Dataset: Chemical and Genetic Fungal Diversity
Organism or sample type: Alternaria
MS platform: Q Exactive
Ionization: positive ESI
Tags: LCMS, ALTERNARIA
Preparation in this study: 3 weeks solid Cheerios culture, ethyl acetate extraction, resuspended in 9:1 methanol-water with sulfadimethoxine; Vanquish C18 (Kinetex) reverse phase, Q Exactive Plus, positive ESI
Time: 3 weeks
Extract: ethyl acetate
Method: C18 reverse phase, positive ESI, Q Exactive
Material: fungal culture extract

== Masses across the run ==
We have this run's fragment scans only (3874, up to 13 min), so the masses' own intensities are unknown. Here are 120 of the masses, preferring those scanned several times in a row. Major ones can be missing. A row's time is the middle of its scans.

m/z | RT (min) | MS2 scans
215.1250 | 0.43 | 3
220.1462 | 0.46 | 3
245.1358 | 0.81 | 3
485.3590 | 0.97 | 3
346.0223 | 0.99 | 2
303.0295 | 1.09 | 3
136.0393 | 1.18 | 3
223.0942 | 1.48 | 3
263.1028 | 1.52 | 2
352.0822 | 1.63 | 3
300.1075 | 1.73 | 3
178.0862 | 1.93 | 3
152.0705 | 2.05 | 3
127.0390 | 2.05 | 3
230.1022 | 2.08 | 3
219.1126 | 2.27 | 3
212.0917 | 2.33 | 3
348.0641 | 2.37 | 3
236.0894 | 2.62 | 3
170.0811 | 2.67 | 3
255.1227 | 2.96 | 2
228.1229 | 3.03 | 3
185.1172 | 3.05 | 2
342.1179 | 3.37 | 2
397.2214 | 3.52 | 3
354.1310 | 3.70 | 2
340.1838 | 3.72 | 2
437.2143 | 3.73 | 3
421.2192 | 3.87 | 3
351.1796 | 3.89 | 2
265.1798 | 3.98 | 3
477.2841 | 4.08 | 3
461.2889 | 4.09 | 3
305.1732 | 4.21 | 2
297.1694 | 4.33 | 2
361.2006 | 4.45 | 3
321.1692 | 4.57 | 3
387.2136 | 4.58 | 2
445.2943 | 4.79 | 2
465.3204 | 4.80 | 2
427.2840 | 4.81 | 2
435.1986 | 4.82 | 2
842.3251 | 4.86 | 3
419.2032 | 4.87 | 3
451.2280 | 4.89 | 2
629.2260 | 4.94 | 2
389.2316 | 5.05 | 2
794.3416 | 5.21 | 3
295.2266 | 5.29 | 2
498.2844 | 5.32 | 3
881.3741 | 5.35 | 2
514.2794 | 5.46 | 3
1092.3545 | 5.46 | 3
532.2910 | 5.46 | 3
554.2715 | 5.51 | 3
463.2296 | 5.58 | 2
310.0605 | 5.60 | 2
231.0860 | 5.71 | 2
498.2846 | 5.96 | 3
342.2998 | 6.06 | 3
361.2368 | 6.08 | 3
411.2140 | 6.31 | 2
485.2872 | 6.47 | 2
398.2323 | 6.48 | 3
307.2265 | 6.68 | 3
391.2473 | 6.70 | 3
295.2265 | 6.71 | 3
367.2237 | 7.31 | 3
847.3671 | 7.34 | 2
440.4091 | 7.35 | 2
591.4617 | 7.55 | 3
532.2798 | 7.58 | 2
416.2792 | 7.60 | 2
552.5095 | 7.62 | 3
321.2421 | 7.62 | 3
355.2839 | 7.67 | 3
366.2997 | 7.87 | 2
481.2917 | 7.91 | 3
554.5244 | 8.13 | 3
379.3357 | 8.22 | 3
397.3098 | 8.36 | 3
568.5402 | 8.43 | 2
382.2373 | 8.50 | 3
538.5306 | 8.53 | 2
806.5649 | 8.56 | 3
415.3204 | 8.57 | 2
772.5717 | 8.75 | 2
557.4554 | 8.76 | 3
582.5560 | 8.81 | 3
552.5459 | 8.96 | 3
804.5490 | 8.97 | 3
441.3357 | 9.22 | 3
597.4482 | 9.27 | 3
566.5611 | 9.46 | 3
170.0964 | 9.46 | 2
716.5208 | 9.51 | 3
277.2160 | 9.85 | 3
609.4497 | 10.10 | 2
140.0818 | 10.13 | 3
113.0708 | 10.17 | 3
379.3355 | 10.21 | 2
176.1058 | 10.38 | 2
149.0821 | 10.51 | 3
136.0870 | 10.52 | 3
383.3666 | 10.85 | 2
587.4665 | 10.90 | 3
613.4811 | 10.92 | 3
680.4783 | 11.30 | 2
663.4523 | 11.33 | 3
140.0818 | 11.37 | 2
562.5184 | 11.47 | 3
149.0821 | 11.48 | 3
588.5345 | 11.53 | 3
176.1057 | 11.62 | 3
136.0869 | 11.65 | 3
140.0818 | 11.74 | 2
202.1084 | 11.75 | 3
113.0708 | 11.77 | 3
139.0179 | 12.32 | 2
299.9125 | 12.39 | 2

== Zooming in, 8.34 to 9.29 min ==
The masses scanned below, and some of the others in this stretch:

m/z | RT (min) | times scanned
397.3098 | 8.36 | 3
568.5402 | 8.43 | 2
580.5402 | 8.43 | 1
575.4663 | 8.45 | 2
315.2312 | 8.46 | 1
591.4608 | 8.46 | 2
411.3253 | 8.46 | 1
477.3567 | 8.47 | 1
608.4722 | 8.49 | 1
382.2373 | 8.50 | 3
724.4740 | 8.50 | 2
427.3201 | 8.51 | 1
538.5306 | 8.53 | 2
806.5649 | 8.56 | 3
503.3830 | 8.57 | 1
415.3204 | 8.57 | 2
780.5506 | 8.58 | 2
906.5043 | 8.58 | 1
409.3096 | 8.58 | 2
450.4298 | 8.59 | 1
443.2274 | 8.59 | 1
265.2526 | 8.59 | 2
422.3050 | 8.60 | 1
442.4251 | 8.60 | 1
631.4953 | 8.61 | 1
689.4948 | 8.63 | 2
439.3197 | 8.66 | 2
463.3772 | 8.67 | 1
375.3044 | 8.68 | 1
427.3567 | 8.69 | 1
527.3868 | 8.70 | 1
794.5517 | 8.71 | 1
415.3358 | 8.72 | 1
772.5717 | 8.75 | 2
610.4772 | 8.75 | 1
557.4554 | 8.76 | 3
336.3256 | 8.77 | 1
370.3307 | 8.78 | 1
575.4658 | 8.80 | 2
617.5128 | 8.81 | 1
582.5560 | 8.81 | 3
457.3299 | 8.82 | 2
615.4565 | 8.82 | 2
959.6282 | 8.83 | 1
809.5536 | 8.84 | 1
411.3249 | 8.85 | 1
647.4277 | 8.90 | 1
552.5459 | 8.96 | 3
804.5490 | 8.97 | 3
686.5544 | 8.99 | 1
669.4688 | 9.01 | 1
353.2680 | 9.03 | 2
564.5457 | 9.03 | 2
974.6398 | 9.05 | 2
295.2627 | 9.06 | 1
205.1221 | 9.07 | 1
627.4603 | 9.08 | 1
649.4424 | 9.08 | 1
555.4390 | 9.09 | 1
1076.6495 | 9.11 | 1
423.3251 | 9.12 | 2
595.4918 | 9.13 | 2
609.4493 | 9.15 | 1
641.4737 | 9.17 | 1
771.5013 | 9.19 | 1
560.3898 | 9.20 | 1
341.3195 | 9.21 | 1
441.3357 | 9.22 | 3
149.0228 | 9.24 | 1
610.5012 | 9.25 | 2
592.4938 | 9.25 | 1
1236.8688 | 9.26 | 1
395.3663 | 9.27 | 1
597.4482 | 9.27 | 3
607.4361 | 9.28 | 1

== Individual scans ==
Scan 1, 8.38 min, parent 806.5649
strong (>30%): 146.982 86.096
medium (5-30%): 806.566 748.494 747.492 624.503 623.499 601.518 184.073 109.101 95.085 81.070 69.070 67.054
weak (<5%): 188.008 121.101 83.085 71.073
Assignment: Likely formula C44H82NO8P ([M+Na]+, ion C44H82NNaO8P+). (p = 0.84).
Peaks:
- 67.054 = C5H7+
- 69.070 = C5H9+
- 81.070 = C6H9+
- 83.085 = C6H11+
- 86.096 = C5H12N+
- 95.085 = C7H11+
- 109.101 = C8H13+
- 146.982 = C2H5NaO4P+
- 188.008 = C4H8NNaO4P+
- 601.518 = C39H69O4+
- 747.492 = C41H73NaO8P+
- 806.566 = precursor

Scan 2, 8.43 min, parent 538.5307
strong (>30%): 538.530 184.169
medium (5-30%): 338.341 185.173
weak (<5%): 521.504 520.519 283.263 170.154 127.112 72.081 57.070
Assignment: Likely formula C33H67N3O2 ([M+H]+, ion C33H68N3O2+). (p = 0.96).
Possible structures for C33H67N3O2 [M+H]+ (probability):
- CCCCCCCCCCCCCCCCCC(=O)NCCCCNCCCNC(=O)CCCCCCC (in silico), p=0.18
- not listed, p=0.82
Peaks:
- 127.112 = C8H15O+
- 184.169 = C11H22NO+
- 283.263 = C18H35O2+
- 338.341 = C22H44NO+
- 538.530 = precursor

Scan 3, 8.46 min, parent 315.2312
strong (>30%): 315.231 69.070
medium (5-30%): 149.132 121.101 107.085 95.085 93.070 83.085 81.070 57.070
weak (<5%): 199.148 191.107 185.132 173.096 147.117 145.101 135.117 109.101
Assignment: The ion is C21H31O2+. (p = 1.00).
Peaks:
- 57.070 = C4H9+
- 69.070 = C5H9+
- 81.070 = C6H9+
- 83.085 = C6H11+
- 93.070 = C7H9+
- 95.085 = C7H11+
- 107.085 = C8H11+
- 109.101 = C8H13+
- 135.117 = C10H15+
- 145.101 = C11H13+
- 147.117 = C11H15+
- 149.132 = C11H17+
- 173.096 = C12H13O+
- 185.132 = C14H17+
- 191.107 = C12H15O2+
- 199.148 = C15H19+
- 315.231 = precursor

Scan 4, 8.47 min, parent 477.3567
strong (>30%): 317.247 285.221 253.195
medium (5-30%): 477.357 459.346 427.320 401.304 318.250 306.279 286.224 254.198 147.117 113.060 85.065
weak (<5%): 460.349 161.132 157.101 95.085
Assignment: The ion is C29H49O5+. (p = 0.99).
Peaks:
- 85.065 = C5H9O+
- 113.060 = C6H9O2+
- 147.117 = C11H15+
- 161.132 = C12H17+
- 253.195 = C19H25+
- 285.221 = C20H29O+
- 317.247 = C21H33O2+
- 401.304 = C26H41O3+
- 427.320 = C28H43O3+
- 459.346 = C29H47O4+
- 477.357 = precursor

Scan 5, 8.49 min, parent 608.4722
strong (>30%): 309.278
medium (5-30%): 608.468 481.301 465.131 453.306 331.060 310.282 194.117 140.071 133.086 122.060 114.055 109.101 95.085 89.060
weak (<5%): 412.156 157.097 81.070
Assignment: The ion is C32H66NO9+. (p = 1.00).
Peaks:
- 81.070 = C6H9+
- 95.085 = C7H11+
- 109.101 = C8H13+
- 194.117 = C11H16NO2+
- 309.278 = C20H37O2+
- 453.306 = C22H45O9+
- 608.468 = precursor

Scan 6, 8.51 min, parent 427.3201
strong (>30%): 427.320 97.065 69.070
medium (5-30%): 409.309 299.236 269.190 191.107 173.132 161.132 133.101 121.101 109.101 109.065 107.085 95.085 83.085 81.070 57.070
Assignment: The ion is C28H43O3+. (p = 1.00).
Peaks:
- 57.070 = C4H9+
- 69.070 = C5H9+
- 81.070 = C6H9+
- 83.085 = C6H11+
- 95.085 = C7H11+
- 97.065 = C6H9O+
- 107.085 = C8H11+
- 109.065 = C7H9O+
- 109.101 = C8H13+
- 161.132 = C12H17+
- 173.132 = C13H17+
- 191.107 = C12H15O2+
- 269.190 = C19H25O+
- 299.236 = C21H31O+
- 409.309 = C28H41O2+
- 427.320 = precursor

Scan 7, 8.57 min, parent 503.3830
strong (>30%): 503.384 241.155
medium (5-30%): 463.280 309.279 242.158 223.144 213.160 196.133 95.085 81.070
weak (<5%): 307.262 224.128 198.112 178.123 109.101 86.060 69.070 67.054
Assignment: Formula candidates: C30H51N2O4+, score 0.90. If right, neutral C30H50N2O4, [M+H]+. Under C30H51N2O4+: peaks explained: 309.279 C20H37O2+, 241.155 C12H21N2O3+, 223.144 C12H19N2O2+, 213.160 C11H21N2O2+, 198.112 C10H16NO3+, 196.133 C11H18NO2+, 95.085 C7H11+, 81.070 C6H9+.

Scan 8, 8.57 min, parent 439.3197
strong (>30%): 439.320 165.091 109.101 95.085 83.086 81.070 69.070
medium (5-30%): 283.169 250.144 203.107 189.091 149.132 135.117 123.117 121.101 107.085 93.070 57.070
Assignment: The ion is C29H43O3+. (p = 0.98).
Peaks:
- 57.070 = C4H9+
- 69.070 = C5H9+
- 81.070 = C6H9+
- 83.086 = C6H11+
- 93.070 = C7H9+
- 95.085 = C7H11+
- 107.085 = C8H11+
- 109.101 = C8H13+
- 123.117 = C9H15+
- 135.117 = C10H15+
- 149.132 = C11H17+
- 165.091 = C10H13O2+
- 189.091 = C12H13O2+
- 203.107 = C13H15O2+
- 283.169 = C19H23O2+
- 439.320 = precursor

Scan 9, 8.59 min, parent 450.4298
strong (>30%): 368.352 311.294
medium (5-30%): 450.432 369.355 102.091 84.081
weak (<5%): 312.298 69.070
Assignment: The ion is C29H56NO2+. (p = 0.97).
Peaks:
- 84.081 = C5H10N+
- 102.091 = C5H12NO+
- 311.294 = C20H39O2+
- 368.352 = C23H46NO2+
- 450.432 = precursor

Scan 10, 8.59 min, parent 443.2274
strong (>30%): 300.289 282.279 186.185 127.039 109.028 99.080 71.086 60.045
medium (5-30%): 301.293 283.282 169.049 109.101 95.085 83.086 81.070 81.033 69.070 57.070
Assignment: The ion is C22H35O9+. (p = 0.93).
Peaks:
- 57.070 = C4H9+
- 69.070 = C5H9+
- 71.086 = C5H11+
- 81.033 = C5H5O+
- 81.070 = C6H9+
- 83.086 = C6H11+
- 95.085 = C7H11+
- 99.080 = C6H11O+
- 109.028 = C6H5O2+
- 109.101 = C8H13+
- 127.039 = C6H7O3+
- 169.049 = C8H9O4+

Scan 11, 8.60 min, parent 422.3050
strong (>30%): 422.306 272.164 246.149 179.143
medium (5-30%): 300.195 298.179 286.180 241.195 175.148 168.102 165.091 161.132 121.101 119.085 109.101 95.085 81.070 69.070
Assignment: Best ion formula, uncertain: C28H40NO2+. (p = 0.77).
Peaks:
- 69.070 = C5H9+
- 81.070 = C6H9+
- 95.085 = C7H11+
- 109.101 = C8H13+
- 119.085 = C9H11+
- 161.132 = C12H17+
- 165.091 = C10H13O2+
- 168.102 = C9H14NO2+
- 175.148 = C13H19+
- 179.143 = C12H19O+
- 241.195 = C18H25+
- 246.149 = C15H20NO2+
- 272.164 = C17H22NO2+
- 286.180 = C18H24NO2+
- 298.179 = C19H24NO2+
- 300.195 = C19H26NO2+
- 422.306 = precursor

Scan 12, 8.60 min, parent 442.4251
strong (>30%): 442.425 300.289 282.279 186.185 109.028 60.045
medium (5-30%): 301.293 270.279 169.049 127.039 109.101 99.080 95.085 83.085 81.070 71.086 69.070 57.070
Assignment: Best ion formula, uncertain: C27H56NO3+. (p = 0.85).
Peaks:
- 57.070 = C4H9+
- 60.045 = C2H6NO+
- 69.070 = C5H9+
- 71.086 = C5H11+
- 81.070 = C6H9+
- 83.085 = C6H11+
- 95.085 = C7H11+
- 99.080 = C6H11O+
- 109.101 = C8H13+
- 186.185 = C11H24NO+
- 270.279 = C17H36NO+
- 282.279 = C18H36NO+
- 300.289 = C18H38NO2+
- 442.425 = precursor

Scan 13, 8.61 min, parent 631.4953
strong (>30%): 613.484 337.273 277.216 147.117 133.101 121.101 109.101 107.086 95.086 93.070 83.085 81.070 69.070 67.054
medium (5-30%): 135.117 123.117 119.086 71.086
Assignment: Likely formula C39H66O6 ([M+H]+, ion C39H67O6+). (p = 0.94). Class: Glycerolipids.
Peaks:
- 67.054 = C5H7+
- 69.070 = C5H9+
- 71.086 = C5H11+
- 81.070 = C6H9+
- 83.085 = C6H11+
- 93.070 = C7H9+
- 95.086 = C7H11+
- 107.086 = C8H11+
- 109.101 = C8H13+
- 119.086 = C9H11+
- 123.117 = C9H15+
- 135.117 = C10H15+
- 147.117 = C11H15+
- 277.216 = C18H29O2+
- 337.273 = C21H37O3+
- 613.484 = C39H65O5+

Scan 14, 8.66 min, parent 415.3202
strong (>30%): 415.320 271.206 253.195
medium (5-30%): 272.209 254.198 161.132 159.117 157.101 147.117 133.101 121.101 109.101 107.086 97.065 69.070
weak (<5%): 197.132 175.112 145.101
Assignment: Putatively diosgenin (C27H42O3, [M+H]+): CC1CCC2(OC1)OC1CC3C4CC=C5CC(O)CCC5(C)C4CCC3(C)C1C2C No standard was run, so an isomer is possible.
Peaks:
- 107.086 = C8H11+
- 109.101 = C8H13+
- 145.101 = C11H13+
- 147.117 = C11H15+
- 157.101 = C12H13+
- 159.117 = C12H15+
- 161.132 = C12H17+
- 175.112 = C12H15O+
- 197.132 = C15H17+
- 253.195 = C19H25+
- 271.206 = C19H27O+
- 415.320 = precursor

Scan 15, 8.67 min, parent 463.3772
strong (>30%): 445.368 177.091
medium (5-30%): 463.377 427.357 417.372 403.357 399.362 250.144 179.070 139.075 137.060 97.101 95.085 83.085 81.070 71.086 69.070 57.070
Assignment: The ion is C29H51O4+. (p = 0.99).
Peaks:
- 57.070 = C4H9+
- 69.070 = C5H9+
- 71.086 = C5H11+
- 81.070 = C6H9+
- 83.085 = C6H11+
- 95.085 = C7H11+
- 97.101 = C7H13+
- 137.060 = C8H9O2+
- 139.075 = C8H11O2+
- 177.091 = C11H13O2+
- 179.070 = C10H11O3+
- 399.362 = C28H47O+
- 403.357 = C27H47O2+
- 417.372 = C28H49O2+
- 427.357 = C29H47O2+
- 445.368 = C29H49O3+
- 463.377 = precursor

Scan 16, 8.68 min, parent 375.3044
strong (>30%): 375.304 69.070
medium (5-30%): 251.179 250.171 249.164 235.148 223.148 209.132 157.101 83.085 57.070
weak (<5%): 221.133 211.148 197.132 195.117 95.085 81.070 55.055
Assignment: The ion is C28H39+. (p = 1.00).
Peaks:
- 55.055 = C4H7+
- 57.070 = C4H9+
- 69.070 = C5H9+
- 81.070 = C6H9+
- 83.085 = C6H11+
- 95.085 = C7H11+
- 157.101 = C12H13+
- 195.117 = C15H15+
- 197.132 = C15H17+
- 209.132 = C16H17+
- 211.148 = C16H19+
- 221.133 = C17H17+
- 223.148 = C17H19+
- 235.148 = C18H19+
- 249.164 = C19H21+
- 250.171 = C19H22+•
- 251.179 = C19H23+
- 375.304 = precursor

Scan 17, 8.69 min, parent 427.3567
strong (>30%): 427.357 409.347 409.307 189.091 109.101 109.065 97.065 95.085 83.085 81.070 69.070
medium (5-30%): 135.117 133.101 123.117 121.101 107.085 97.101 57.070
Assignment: The ion is C29H47O2+. (p = 0.97). Class: Steroids and steroid derivatives.
Peaks:
- 57.070 = C4H9+
- 69.070 = C5H9+
- 81.070 = C6H9+
- 83.085 = C6H11+
- 95.085 = C7H11+
- 97.065 = C6H9O+
- 97.101 = C7H13+
- 107.085 = C8H11+
- 109.065 = C7H9O+
- 109.101 = C8H13+
- 123.117 = C9H15+
- 135.117 = C10H15+
- 189.091 = C12H13O2+
- 409.347 = C29H45O+
- 427.357 = precursor

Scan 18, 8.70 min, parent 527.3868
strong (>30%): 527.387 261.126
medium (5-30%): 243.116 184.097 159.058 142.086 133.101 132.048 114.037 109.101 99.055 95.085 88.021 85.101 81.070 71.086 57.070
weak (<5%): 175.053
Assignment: Best ion formula, uncertain: C29H55N2O4S+. (p = 0.59).
Peaks:
- 57.070 = C4H9+
- 71.086 = C5H11+
- 81.070 = C6H9+
- 85.101 = C6H13+
- 88.021 = C3H6NS+
- 95.085 = C7H11+
- 99.055 = C4H7N2O+
- 109.101 = C8H13+
- 114.037 = C5H8NS+
- 132.048 = C5H10NOS+
- 142.086 = C7H12NO2+
- 159.058 = C6H11N2OS+
- 184.097 = C9H14NO3+
- 527.387 = precursor

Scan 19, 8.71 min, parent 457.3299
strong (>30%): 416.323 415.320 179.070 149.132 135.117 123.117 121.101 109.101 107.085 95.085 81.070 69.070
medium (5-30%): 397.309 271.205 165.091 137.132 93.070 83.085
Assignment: The ion is C29H45O4+. (p = 1.00).
Peaks:
- 69.070 = C5H9+
- 81.070 = C6H9+
- 83.085 = C6H11+
- 93.070 = C7H9+
- 95.085 = C7H11+
- 107.085 = C8H11+
- 109.101 = C8H13+
- 123.117 = C9H15+
- 135.117 = C10H15+
- 137.132 = C10H17+
- 149.132 = C11H17+
- 165.091 = C10H13O2+
- 179.070 = C10H11O3+
- 271.205 = C19H27O+
- 397.309 = C27H41O2+
- 415.320 = C27H43O3+

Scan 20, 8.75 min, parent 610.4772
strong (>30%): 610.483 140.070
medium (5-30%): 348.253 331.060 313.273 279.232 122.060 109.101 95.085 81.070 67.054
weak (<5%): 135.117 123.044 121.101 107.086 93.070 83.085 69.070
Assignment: Formula candidates: C34H64N3O6+, score 0.30. Small ions: 140.070 C7H10NO2+, 122.060 C7H8NO+, 109.101 C8H13+, 95.085 C7H11+, 81.070 C6H9+, 67.054 C5H7+.

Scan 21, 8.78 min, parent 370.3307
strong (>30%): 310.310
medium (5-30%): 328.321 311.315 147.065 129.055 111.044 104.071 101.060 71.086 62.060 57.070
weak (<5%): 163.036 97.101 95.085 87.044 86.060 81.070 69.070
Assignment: Likely formula C22H43NO3 ([M+H]+, ion C22H44NO3+). (p = 0.95).
Possible structures for C22H43NO3 [M+H]+ (probability):
- 2-(octadecanoylamino)ethyl acetate, CCCCCCCCCCCCCCCCCC(=O)NCCOC(C)=O, p=0.21
- not listed, p=0.79
Peaks:
- 57.070 = C4H9+
- 62.060 = C2H8NO+
- 71.086 = C5H11+
- 87.044 = C4H7O2+
- 101.060 = C5H9O2+
- 104.071 = C4H10NO2+
- 111.044 = C6H7O2+
- 129.055 = C6H9O3+
- 310.310 = C20H40NO+
- 328.321 = C20H42NO2+

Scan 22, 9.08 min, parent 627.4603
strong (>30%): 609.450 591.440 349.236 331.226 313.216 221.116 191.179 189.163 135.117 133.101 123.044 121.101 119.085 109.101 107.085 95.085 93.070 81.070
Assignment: Best ion formula, uncertain: C39H63O6+. (p = 0.79).
Peaks:
- 81.070 = C6H9+
- 93.070 = C7H9+
- 95.085 = C7H11+
- 107.085 = C8H11+
- 109.101 = C8H13+
- 119.085 = C9H11+
- 123.044 = C7H7O2+
- 135.117 = C10H15+
- 189.163 = C14H21+
- 191.179 = C14H23+
- 221.116 = C13H17O3+
- 313.216 = C21H29O2+
- 331.226 = C21H31O3+
- 349.236 = C21H33O4+
- 591.440 = C39H59O4+
- 609.450 = C39H61O5+

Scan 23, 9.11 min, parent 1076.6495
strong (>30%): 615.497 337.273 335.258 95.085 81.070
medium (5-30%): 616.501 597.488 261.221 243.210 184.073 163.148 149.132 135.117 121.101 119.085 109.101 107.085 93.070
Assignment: Small ions: 163.148 C12H19+, 149.132 C11H17+, 135.117 C10H15+, 119.085 C9H11+, 109.101 C8H13+, 107.085 C8H11+, 95.085 C7H11+, 93.070 C7H9+, 81.070 C6H9+.

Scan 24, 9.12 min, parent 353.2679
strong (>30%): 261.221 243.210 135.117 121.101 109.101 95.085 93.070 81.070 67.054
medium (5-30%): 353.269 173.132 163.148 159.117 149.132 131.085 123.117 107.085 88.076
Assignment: The ion is C21H37O4+. (p = 1.00). Class: Fatty Acyls.
Peaks:
- 67.054 = C5H7+
- 81.070 = C6H9+
- 93.070 = C7H9+
- 95.085 = C7H11+
- 107.085 = C8H11+
- 109.101 = C8H13+
- 123.117 = C9H15+
- 131.085 = C10H11+
- 135.117 = C10H15+
- 149.132 = C11H17+
- 159.117 = C12H15+
- 163.148 = C12H19+
- 173.132 = C13H17+
- 243.210 = C18H27+
- 261.221 = C18H29O+
- 353.269 = precursor

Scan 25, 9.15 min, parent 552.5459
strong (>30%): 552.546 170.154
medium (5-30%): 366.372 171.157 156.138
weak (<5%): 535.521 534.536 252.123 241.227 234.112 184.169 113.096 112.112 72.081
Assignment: Likely formula C34H69N3O2 ([M+H]+, ion C34H70N3O2+). (p = 0.81).
Possible structures for C34H69N3O2 [M+H]+ (probability):
- CCCCCCCCCCCCCCCCCCCC(=O)NCCCCNCCCNC(=O)CCCCCC (in silico), p=0.12
- not listed, p=0.88
Peaks:
- 156.138 = C9H18NO+
- 170.154 = C10H20NO+
- 366.372 = C24H48NO+
- 552.546 = precursor

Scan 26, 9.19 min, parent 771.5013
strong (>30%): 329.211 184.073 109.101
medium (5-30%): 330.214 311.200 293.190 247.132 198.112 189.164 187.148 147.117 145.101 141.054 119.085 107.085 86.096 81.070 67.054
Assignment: Small ions: 147.117 C11H15+, 145.101 C11H13+, 141.054 C7H9O3+, 119.085 C9H11+, 109.101 C8H13+, 107.085 C8H11+, 86.096 C5H12N+, 81.070 C6H9+, 67.054 C5H7+.

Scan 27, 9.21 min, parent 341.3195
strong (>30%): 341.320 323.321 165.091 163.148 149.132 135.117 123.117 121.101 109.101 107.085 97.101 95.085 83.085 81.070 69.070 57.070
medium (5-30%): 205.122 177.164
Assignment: The ion is C25H41+. (p = 1.00).
Peaks:
- 57.070 = C4H9+
- 69.070 = C5H9+
- 81.070 = C6H9+
- 83.085 = C6H11+
- 95.085 = C7H11+
- 97.101 = C7H13+
- 107.085 = C8H11+
- 109.101 = C8H13+
- 123.117 = C9H15+
- 135.117 = C10H15+
- 149.132 = C11H17+
- 163.148 = C12H19+
- 177.164 = C13H21+
- 341.320 = precursor

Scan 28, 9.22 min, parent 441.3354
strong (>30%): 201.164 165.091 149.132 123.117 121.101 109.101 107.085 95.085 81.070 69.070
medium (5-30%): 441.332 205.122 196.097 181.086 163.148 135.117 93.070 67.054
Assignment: Likely formula C29H44O3 ([M+H]+, ion C29H45O3+). (p = 0.80).
Possible structures for C29H44O3 [M+H]+ (probability):
- Vatiquinone, CC(C)=CCCC(C)=CCCC(C)=CCCC(C)(O)CCC1=C(C)C(=O)C(C)=C(C)C1=O, p=0.41
- 13'-hydroxy-alpha-tocotrienol, CC(=CCCC(C)=CCCC(C)=CCCC1(C)CCc2c(C)c(O)c(C)c(C)c2O1)CO, p=0.13
- CC(C)=CCCC(C)=CCCC(C)=CCCC1(C)CCc2c(CO)c(O)c(C)c(C)c2O1, p=0.06
- not listed, p=0.40
Peaks:
- 67.054 = C5H7+
- 69.070 = C5H9+
- 81.070 = C6H9+
- 93.070 = C7H9+
- 95.085 = C7H11+
- 107.085 = C8H11+
- 109.101 = C8H13+
- 123.117 = C9H15+
- 135.117 = C10H15+
- 149.132 = C11H17+
- 163.148 = C12H19+
- 165.091 = C10H13O2+
- 181.086 = C10H13O3+
- 201.164 = C15H21+
- 205.122 = C13H17O2+
- 441.332 = precursor

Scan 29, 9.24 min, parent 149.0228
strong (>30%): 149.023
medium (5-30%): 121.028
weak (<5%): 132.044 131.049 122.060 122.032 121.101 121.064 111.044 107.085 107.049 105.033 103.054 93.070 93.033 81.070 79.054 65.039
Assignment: The ion is C8H5O3+. (p = 1.00).
Peaks:
- 65.039 = C5H5+
- 93.033 = C6H5O+
- 105.033 = C7H5O+
- 121.028 = C7H5O2+
- 149.023 = precursor

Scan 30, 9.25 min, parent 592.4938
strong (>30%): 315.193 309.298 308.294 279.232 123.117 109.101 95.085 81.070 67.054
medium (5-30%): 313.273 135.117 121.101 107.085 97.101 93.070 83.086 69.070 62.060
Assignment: The ion is C36H66NO5+. (p = 0.96).
Peaks:
- 67.054 = C5H7+
- 69.070 = C5H9+
- 81.070 = C6H9+
- 83.086 = C6H11+
- 93.070 = C7H9+
- 95.085 = C7H11+
- 97.101 = C7H13+
- 107.085 = C8H11+
- 109.101 = C8H13+
- 123.117 = C9H15+
- 135.117 = C10H15+
- 279.232 = C18H31O2+
- 308.294 = C20H38NO+
- 313.273 = C19H37O3+

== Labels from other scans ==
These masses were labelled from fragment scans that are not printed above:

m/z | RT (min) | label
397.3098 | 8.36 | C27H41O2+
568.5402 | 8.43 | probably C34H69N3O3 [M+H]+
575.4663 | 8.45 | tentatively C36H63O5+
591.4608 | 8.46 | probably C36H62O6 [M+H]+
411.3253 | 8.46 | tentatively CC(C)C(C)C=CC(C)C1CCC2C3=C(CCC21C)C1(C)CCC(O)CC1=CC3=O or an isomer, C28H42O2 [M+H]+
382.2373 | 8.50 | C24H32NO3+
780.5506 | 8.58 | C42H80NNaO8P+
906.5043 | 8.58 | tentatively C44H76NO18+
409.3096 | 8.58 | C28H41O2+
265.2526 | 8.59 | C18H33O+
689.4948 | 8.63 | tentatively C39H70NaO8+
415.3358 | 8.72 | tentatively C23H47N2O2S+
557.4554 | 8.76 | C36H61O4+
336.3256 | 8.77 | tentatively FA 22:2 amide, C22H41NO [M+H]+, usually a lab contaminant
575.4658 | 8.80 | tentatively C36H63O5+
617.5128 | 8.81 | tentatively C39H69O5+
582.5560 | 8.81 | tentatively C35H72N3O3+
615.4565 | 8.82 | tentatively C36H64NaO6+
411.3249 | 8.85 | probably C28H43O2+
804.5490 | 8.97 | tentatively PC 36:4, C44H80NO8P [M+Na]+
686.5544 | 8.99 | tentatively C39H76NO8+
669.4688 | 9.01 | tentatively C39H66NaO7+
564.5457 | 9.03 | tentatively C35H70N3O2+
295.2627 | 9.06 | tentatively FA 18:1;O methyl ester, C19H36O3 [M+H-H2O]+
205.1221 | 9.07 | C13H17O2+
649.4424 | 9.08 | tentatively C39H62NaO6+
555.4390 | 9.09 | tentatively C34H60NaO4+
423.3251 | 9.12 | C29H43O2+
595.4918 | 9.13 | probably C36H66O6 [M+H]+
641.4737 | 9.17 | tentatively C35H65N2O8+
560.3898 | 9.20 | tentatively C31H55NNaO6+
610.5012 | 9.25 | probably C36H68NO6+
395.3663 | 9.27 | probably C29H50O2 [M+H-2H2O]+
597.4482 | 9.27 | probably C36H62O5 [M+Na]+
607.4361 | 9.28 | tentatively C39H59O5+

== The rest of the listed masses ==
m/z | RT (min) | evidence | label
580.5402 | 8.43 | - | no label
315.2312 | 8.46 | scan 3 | C21H31O2+
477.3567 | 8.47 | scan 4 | C29H49O5+
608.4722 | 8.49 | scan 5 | C32H66NO9+
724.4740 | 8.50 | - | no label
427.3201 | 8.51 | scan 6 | C28H43O3+
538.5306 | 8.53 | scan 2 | probably C33H67N3O2 [M+H]+
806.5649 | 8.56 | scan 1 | probably C44H82NO8P [M+Na]+
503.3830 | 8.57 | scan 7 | no label
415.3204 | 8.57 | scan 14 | putatively diosgenin, C27H42O3 [M+H]+
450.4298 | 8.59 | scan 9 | C29H56NO2+
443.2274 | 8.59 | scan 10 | C22H35O9+
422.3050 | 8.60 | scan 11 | tentatively C28H40NO2+
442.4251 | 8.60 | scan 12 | tentatively C27H56NO3+
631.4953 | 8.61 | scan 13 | probably C39H66O6 [M+H]+
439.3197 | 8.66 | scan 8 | C29H43O3+
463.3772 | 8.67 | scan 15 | C29H51O4+
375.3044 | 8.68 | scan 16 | C28H39+
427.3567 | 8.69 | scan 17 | C29H47O2+
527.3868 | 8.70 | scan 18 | tentatively C29H55N2O4S+
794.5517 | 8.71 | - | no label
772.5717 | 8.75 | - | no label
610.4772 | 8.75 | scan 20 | no label
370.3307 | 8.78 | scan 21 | probably C22H43NO3 [M+H]+
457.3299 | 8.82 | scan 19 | C29H45O4+
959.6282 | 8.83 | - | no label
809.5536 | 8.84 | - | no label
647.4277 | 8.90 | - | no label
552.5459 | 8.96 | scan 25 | probably C34H69N3O2 [M+H]+
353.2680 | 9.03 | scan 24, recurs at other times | C21H37O4+ (perhaps background, or a peak's tail)
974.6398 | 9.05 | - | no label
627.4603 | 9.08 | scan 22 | tentatively C39H63O6+
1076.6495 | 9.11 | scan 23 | no label
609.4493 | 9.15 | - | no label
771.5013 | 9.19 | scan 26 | no label
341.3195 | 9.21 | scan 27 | C25H41+
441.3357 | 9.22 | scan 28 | probably C29H44O3 [M+H]+
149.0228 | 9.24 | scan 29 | C8H5O3+
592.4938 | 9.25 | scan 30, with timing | probably [M+NH4]+ of the molecule that gives 597.4482 (C36H62O5)
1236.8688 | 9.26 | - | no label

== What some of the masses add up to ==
- At 9.27 min, 2 masses probably come from one molecule, C36H62O5: 597.4482 [M+Na]+ and 592.4938 [M+NH4]+.